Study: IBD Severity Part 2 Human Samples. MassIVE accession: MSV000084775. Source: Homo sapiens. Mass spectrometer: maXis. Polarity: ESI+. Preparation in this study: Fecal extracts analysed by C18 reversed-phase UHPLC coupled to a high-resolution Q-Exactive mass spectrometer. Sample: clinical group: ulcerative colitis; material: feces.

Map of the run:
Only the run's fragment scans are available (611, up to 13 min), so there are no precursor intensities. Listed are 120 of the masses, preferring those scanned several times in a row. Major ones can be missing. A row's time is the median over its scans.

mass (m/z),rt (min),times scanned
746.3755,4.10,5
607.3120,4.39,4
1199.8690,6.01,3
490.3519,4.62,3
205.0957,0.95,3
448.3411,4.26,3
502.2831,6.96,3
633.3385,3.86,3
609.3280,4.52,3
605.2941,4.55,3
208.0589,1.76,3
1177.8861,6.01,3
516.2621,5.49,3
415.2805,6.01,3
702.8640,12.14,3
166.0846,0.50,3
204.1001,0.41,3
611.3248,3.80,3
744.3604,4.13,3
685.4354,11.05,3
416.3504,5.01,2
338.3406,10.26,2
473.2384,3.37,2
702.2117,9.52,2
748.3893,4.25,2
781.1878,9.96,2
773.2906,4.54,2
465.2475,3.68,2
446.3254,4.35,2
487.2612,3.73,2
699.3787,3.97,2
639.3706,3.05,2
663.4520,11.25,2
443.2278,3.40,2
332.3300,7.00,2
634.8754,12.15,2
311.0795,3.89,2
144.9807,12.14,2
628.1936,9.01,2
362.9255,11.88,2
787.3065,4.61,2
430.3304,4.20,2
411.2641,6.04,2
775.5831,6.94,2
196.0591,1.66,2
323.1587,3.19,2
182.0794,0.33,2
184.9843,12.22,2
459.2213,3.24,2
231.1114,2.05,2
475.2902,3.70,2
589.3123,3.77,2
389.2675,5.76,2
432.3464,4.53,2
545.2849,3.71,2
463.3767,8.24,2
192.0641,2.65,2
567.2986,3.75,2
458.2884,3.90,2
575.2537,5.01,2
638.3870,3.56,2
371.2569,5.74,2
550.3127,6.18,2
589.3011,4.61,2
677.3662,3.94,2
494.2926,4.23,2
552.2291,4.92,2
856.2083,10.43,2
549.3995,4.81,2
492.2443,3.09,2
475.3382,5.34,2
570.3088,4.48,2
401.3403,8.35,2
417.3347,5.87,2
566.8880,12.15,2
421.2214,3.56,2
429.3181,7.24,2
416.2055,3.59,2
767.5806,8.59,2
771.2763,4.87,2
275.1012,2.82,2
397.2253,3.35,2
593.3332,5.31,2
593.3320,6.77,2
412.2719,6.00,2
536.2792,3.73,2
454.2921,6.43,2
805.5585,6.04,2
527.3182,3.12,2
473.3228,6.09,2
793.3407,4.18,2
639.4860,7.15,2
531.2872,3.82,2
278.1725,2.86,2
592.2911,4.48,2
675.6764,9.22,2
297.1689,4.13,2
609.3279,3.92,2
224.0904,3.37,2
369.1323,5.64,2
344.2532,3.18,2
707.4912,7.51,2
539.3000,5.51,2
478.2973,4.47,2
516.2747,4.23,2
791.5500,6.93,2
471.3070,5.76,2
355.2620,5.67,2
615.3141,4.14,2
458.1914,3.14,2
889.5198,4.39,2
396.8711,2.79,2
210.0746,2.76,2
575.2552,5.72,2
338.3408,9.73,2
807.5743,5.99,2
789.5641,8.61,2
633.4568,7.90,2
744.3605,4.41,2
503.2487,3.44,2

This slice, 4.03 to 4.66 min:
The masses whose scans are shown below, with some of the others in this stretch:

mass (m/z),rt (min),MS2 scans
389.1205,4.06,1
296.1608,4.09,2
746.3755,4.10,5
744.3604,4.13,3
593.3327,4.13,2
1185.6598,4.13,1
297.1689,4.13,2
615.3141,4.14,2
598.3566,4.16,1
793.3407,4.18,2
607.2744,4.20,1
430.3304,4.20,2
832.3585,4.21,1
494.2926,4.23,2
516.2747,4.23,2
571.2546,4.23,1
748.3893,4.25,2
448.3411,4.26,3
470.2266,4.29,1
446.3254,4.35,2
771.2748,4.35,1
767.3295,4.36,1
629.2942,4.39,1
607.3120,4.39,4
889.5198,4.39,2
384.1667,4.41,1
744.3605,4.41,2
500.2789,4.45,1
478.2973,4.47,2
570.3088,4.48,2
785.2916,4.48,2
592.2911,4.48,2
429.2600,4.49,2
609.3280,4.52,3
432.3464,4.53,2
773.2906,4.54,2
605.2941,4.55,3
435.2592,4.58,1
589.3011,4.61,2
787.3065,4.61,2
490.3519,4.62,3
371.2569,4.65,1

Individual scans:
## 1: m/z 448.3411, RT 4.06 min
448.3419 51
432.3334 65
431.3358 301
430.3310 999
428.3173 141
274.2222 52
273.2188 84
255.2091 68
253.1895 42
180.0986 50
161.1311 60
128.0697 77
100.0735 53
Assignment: Composition C27H46NO4+; not identified further. A better scan would help confirm this.

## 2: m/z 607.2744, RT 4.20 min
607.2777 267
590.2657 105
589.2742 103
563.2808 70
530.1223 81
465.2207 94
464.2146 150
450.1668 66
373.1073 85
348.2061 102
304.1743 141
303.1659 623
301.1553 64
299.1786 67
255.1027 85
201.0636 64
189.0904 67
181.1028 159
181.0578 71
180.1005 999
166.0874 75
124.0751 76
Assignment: Best ion formula, uncertain: C31H43O12+. The call may need more than this one scan.

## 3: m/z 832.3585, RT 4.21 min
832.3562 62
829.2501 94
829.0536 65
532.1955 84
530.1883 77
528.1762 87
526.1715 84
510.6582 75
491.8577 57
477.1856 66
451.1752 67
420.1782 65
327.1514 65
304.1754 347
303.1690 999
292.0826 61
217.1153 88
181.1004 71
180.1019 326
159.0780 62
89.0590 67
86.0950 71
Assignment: By mass alone: 89.0590 C4H9O2+, 86.0950 C5H12N+.

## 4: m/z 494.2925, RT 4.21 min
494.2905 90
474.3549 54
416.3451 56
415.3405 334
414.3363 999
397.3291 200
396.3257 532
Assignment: Best ion formula, uncertain: C27H44NO5S+. A better scan would help confirm this.

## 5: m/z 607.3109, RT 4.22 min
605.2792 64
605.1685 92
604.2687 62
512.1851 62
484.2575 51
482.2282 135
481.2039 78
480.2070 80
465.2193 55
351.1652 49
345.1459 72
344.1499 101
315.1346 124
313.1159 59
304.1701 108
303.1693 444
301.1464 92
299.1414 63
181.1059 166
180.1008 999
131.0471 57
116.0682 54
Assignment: Best ion formula, uncertain: C33H43N4O7+. Estimated probability 0.54.
Annotated peaks:
131.0471 C9H7O+
180.1008 C10H14NO2+
299.1414 C22H19O+
301.1464 C12H21N4O5+
303.1693 C17H23N2O3+
313.1159 C17H17N2O4+
315.1346 C22H19O2+
344.1499 C22H20N2O2+•
345.1459 C23H21O3+
480.2070 C26H30N3O6+
481.2039 C25H29N4O6+
482.2282 C31H32NO4+
484.2575 C30H34N3O3+

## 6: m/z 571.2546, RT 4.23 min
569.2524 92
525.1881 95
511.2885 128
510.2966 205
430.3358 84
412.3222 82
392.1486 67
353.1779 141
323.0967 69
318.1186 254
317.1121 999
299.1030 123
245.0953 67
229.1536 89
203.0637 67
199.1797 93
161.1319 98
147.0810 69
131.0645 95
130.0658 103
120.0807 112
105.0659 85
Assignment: C32H35N4O6+; most likely C32H34N4O6 as [M+H]+. No structure assigned. A better scan would help confirm this. Estimated probability 0.76.
Annotated peaks:
105.0659 C3H9N2O2+
120.0807 C8H10N+
161.1319 C12H17+
199.1797 C11H23N2O+
203.0637 C7H11N2O5+
229.1536 C11H21N2O3+
245.0953 C18H13O+
299.1030 C21H15O2+
317.1121 C16H17N2O5+
318.1186 C16H18N2O5+•
323.0967 C13H15N4O6+
353.1779 C16H25N4O5+

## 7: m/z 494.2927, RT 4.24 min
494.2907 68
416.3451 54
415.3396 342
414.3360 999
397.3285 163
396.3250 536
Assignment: C27H44NO5S+; most likely C27H43NO5S as [M+H]+. No structure assigned. Estimated probability 0.81.
Annotated peaks:
396.3250 C27H42NO+
414.3360 C27H44NO2+
494.2907 C27H44NO5S+ (precursor)

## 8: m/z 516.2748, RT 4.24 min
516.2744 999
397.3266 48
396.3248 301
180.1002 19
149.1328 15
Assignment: Elutes with scan 7, and together they fit one molecule, C27H43NO5S, as [M+H]+ there and [M+Na]+ here. So this ion is probably C27H43NNaO5S+.

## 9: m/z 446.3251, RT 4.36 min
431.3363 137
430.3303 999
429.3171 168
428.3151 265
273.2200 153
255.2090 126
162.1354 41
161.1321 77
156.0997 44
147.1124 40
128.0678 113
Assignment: Composition C27H44NO4+; not identified further.

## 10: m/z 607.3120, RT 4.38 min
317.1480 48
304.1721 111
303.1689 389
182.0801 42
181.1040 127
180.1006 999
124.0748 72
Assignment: Best ion formula, uncertain: C33H43N4O7+. Estimated probability 0.89.
Annotated peaks:
124.0748 C7H10NO+
180.1006 C10H14NO2+
182.0801 C9H12NO3+
303.1689 C17H23N2O3+
317.1480 C17H21N2O4+

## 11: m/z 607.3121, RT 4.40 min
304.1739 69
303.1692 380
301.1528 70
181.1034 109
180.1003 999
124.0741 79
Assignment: Best ion formula, uncertain: C33H43N4O7+. Estimated probability 0.89.
Annotated peaks:
124.0741 C7H10NO+
180.1003 C10H14NO2+
301.1528 C17H21N2O3+
303.1692 C17H23N2O3+

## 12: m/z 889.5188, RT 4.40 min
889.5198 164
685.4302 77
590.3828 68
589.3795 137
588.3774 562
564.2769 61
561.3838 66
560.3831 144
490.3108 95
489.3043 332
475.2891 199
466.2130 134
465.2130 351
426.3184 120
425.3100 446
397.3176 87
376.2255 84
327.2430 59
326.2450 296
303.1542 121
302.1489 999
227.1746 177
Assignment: [M+H]+ of C47H68N8O9; a weak lead is CC(C)CC(N)C(=O)NC(CC(C)C)C(=O)NC(C(=O)NC(C(=O)NC(Cc1ccc(O)cc1)C(=O)N1CCCC1C(=O)NC(Cc1c[nH]c2ccccc12)C(=O)O)C(C)C)C(C)C or something close to it. Estimated probability 0.65.
Annotated peaks:
227.1746 C12H23N2O2+
326.2450 C22H32NO+
327.2430 C10H31N8O4+
397.3176 C26H41N2O+
889.5198 C47H69N8O9+ (precursor)

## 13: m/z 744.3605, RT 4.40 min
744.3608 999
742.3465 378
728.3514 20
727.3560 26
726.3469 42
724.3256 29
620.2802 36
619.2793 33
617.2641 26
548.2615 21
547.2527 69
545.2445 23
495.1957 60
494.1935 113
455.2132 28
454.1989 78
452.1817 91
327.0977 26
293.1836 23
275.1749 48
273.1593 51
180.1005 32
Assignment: Mass differences fit H2O to 726.3469. Ranked ion formulas (unconfirmed): C45H50N3O7+, score 0.11.

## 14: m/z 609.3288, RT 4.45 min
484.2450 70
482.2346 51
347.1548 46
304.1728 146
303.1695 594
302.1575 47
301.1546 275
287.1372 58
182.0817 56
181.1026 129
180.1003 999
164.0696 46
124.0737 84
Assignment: C33H45N4O7+; most likely C33H44N4O7 as [M+H]+. No structure assigned. Estimated probability 0.83.
Annotated peaks:
124.0737 C7H10NO+
164.0696 C9H10NO2+
180.1003 C10H14NO2+
287.1372 C16H19N2O3+
484.2450 C31H34NO4+

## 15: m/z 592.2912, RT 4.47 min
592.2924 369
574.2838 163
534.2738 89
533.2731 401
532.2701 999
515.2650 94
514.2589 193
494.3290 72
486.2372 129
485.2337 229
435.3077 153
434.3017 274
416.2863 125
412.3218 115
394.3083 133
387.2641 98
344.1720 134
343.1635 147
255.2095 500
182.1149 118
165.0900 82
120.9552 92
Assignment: C29H47NNaO8S+; most likely C29H47NO8S as [M+Na]+. No structure assigned. Estimated probability 0.83.
Annotated peaks:
165.0900 C10H13O2+
182.1149 C10H16NO2+
255.2095 C19H27+
344.1720 C13H30NO7S+
532.2701 C29H42NO6S+
592.2924 C29H47NNaO8S+ (precursor)

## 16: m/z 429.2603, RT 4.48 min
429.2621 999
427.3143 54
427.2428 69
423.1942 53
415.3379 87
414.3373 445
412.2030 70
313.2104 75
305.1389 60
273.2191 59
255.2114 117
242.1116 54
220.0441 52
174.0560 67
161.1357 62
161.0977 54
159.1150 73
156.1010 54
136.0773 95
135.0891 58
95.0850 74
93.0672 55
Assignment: By mass alone: 159.1150 C12H15+, 156.1010 C8H14NO2+, 95.0850 C7H11+.

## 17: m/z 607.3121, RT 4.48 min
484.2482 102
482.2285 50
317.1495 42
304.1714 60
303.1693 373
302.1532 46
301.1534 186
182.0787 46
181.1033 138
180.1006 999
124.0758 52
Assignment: C33H43N4O7+; most likely C33H42N4O7 as [M+H]+. No structure assigned. Estimated probability 0.86. Class: Tetrapyrroles and derivatives.
Annotated peaks:
180.1006 C10H14NO2+
182.0787 C9H12NO3+
301.1534 C17H21N2O3+
302.1532 C21H20NO+
303.1693 C17H23N2O3+
482.2285 C31H32NO4+

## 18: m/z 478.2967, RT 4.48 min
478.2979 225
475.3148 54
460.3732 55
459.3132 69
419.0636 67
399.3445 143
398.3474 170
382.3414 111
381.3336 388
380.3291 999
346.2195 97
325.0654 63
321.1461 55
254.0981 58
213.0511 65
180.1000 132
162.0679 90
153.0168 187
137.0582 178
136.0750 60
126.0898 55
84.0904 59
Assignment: Best ion formula, uncertain: C27H44NO4S+. Estimated probability 0.56.
Annotated peaks:
126.0898 C7H12NO+
136.0750 C8H10NO+
137.0582 C8H9O2+
153.0168 C7H5O4+
180.1000 C10H14NO2+
254.0981 C16H16NS+
380.3291 C27H42N+
382.3414 C27H44N+
478.2979 C27H44NO4S+ (precursor)

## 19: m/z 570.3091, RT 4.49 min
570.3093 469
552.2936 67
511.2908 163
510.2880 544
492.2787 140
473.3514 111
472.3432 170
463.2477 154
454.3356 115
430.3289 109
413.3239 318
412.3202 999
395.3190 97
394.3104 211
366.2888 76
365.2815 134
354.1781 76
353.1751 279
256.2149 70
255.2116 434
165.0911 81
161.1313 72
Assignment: Elutes with scan 15, and together they fit one molecule, C29H47NO8S, as [M+Na]+ there and [M+H]+ here. So this ion is probably C29H48NO8S+.

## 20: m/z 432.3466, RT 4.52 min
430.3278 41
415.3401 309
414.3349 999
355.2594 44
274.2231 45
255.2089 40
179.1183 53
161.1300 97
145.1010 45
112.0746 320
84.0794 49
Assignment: [M+H]+ of C27H45NO3; a weak lead is CC1CNC2C(C)C3C(CC4C5CCC6CC(O)CCC6(C)C5CCC43C)OC2(O)C1 or something close to it. Estimated probability 0.51. Class: Steroids and steroid derivatives.
Annotated peaks:
84.0794 C5H10N+
112.0746 C6H10NO+
145.1010 C11H13+
161.1300 C12H17+
255.2089 C19H27+
355.2594 C24H35O2+
414.3349 C27H44NO2+
Structure candidates for C27H45NO3 [M+H]+, most likely first:
CC1CNC2C(C)C3C(CC4C5CCC6CC(O)CCC6(C)C5CCC43C)OC2(O)C1 (0.35)
CC1CNC2(CC1O)OC1CC3C4CCC5CC(O)CCC5(C)C4CCC3(C)C1C2C (0.06)
Peimine, CC1CCC2N(C1)CC1C3CC4C(CC(O)C5CC(O)CCC54C)C3CCC1C2(C)O (0.03)
none of these (0.56)

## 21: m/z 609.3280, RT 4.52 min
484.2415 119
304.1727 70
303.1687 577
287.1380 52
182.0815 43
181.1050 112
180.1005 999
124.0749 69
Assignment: C33H45N4O7+; most likely C33H44N4O7 as [M+H]+. No structure assigned. Estimated probability 0.85.
Annotated peaks:
124.0749 C7H10NO+
180.1005 C10H14NO2+
287.1380 C16H19N2O3+
303.1687 C17H23N2O3+

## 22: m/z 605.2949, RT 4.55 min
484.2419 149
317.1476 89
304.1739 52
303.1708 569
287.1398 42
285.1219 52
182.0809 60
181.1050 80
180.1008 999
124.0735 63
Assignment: C33H41N4O7+; most likely C33H40N4O7 as [M+H]+. No structure assigned. Estimated probability 0.85.
Annotated peaks:
180.1008 C10H14NO2+
285.1219 C16H17N2O3+
287.1398 C21H19O+
303.1708 C22H23O+
317.1476 C17H21N2O4+

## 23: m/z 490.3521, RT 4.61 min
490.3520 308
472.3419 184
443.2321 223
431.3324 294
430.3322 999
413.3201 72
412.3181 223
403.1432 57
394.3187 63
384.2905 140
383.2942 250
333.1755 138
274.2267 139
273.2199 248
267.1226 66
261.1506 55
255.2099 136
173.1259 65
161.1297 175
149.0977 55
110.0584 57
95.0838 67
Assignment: Composition C29H48NO5+; not identified further. A better scan would help confirm this.

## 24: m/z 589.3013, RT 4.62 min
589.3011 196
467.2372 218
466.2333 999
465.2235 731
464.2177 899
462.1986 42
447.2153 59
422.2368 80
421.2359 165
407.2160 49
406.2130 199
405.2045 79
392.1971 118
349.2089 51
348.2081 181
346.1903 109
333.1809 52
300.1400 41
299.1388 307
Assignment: C33H41N4O6+; most likely C33H40N4O6 as [M+H]+. No structure assigned. Estimated probability 0.87.
Annotated peaks:
333.1809 C23H25O2+
348.2081 C15H30N3O6+
392.1971 C28H26NO+
405.2045 C26H29O4+
406.2130 C29H28NO+
462.1986 C26H28N3O5+
464.2177 C31H30NO3+
465.2235 C28H33O6+
466.2333 C31H32NO3+
589.3011 C33H41N4O6+ (precursor)
Structure candidates for C33H40N4O6 [M+H]+, most likely first:
CC=C1C(=CC2=NC(=Cc3[nH]c(CC4NC(=O)C(CC)=C4C)c(C)c3CCC(=O)O)C(CCC(=O)O)=C2C)NC(=O)C1C (in silico) (0.13)
none of these (0.87)

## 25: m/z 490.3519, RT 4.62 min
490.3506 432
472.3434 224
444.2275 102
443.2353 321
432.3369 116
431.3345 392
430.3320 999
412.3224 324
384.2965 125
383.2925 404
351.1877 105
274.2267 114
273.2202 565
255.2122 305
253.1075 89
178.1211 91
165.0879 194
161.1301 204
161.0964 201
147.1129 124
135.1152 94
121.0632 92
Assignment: Composition C29H48NO5+; not identified further. A better scan would help confirm this.

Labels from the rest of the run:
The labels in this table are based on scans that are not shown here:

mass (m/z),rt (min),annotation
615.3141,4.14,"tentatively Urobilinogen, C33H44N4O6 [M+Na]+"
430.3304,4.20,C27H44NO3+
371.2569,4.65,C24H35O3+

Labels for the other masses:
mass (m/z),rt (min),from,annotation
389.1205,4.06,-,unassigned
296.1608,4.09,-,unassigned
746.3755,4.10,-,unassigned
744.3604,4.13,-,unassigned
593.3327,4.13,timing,probably [M+H]+ of the molecule that gives 615.3141 (tentatively Urobilinogen)
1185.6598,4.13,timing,probably [2M+H]+ of the molecule that gives 615.3141 (tentatively Urobilinogen)
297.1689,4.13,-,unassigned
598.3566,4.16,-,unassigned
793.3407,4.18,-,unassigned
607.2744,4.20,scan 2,tentatively C31H43O12+
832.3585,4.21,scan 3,unassigned
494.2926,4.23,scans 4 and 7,probably C27H43NO5S [M+H]+
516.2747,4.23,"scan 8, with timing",probably [M+Na]+ of the molecule that gives 494.2926 (C27H43NO5S)
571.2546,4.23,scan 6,probably C32H34N4O6 [M+H]+
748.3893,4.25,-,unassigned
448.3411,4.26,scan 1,probably C27H46NO4+
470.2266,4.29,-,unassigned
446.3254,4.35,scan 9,probably C27H44NO4+
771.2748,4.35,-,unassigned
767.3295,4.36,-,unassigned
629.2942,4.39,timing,probably [M+Na]+ of the molecule that gives 607.3120 (C33H42N4O7)
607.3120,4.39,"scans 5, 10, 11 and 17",probably C33H42N4O7 [M+H]+
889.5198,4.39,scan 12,"tentatively CC(C)CC(N)C(=O)NC(CC(C)C)C(=O)NC(C(=O)NC(C(=O)NC(Cc1ccc(O)cc1)C(=O)N1CCCC1C(=O)NC(Cc1c[nH]c2ccccc12)C(=O)O)C(C)C)C(C)C or an isomer, C47H68N8O9 [M+H]+"
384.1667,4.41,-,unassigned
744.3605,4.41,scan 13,unassigned
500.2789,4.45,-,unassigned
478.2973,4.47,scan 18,tentatively C27H44NO4S+
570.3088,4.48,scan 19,probably C29H47NO8S [M+H]+
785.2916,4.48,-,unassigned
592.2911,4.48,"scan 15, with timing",probably [M+Na]+ of the molecule that gives 570.3088 (C29H47NO8S)
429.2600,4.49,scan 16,unassigned
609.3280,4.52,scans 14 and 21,probably C33H44N4O7 [M+H]+
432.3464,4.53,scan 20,"tentatively CC1CNC2C(C)C3C(CC4C5CCC6CC(O)CCC6(C)C5CCC43C)OC2(O)C1 or an isomer, C27H45NO3 [M+H]+"
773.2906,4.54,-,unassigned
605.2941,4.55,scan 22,probably C33H40N4O7 [M+H]+
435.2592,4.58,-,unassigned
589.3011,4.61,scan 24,probably C33H40N4O6 [M+H]+
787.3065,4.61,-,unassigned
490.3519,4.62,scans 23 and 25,probably C29H48NO5+

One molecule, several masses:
- At 4.14 min, 3 masses probably come from one molecule, tentatively Urobilinogen (C33H44N4O6): 615.3141 [M+Na]+, 593.3327 [M+H]+ and 1185.6598 [2M+H]+.
- At 4.23 min, 2 masses probably come from one molecule, C27H43NO5S: 494.2926 [M+H]+ and 516.2747 [M+Na]+.
- At 4.39 min, 2 masses probably come from one molecule, C33H42N4O7: 607.3120 [M+H]+ and 629.2942 [M+Na]+.
- At 4.48 min, 2 masses probably come from one molecule, C29H47NO8S: 570.3088 [M+H]+ and 592.2911 [M+Na]+.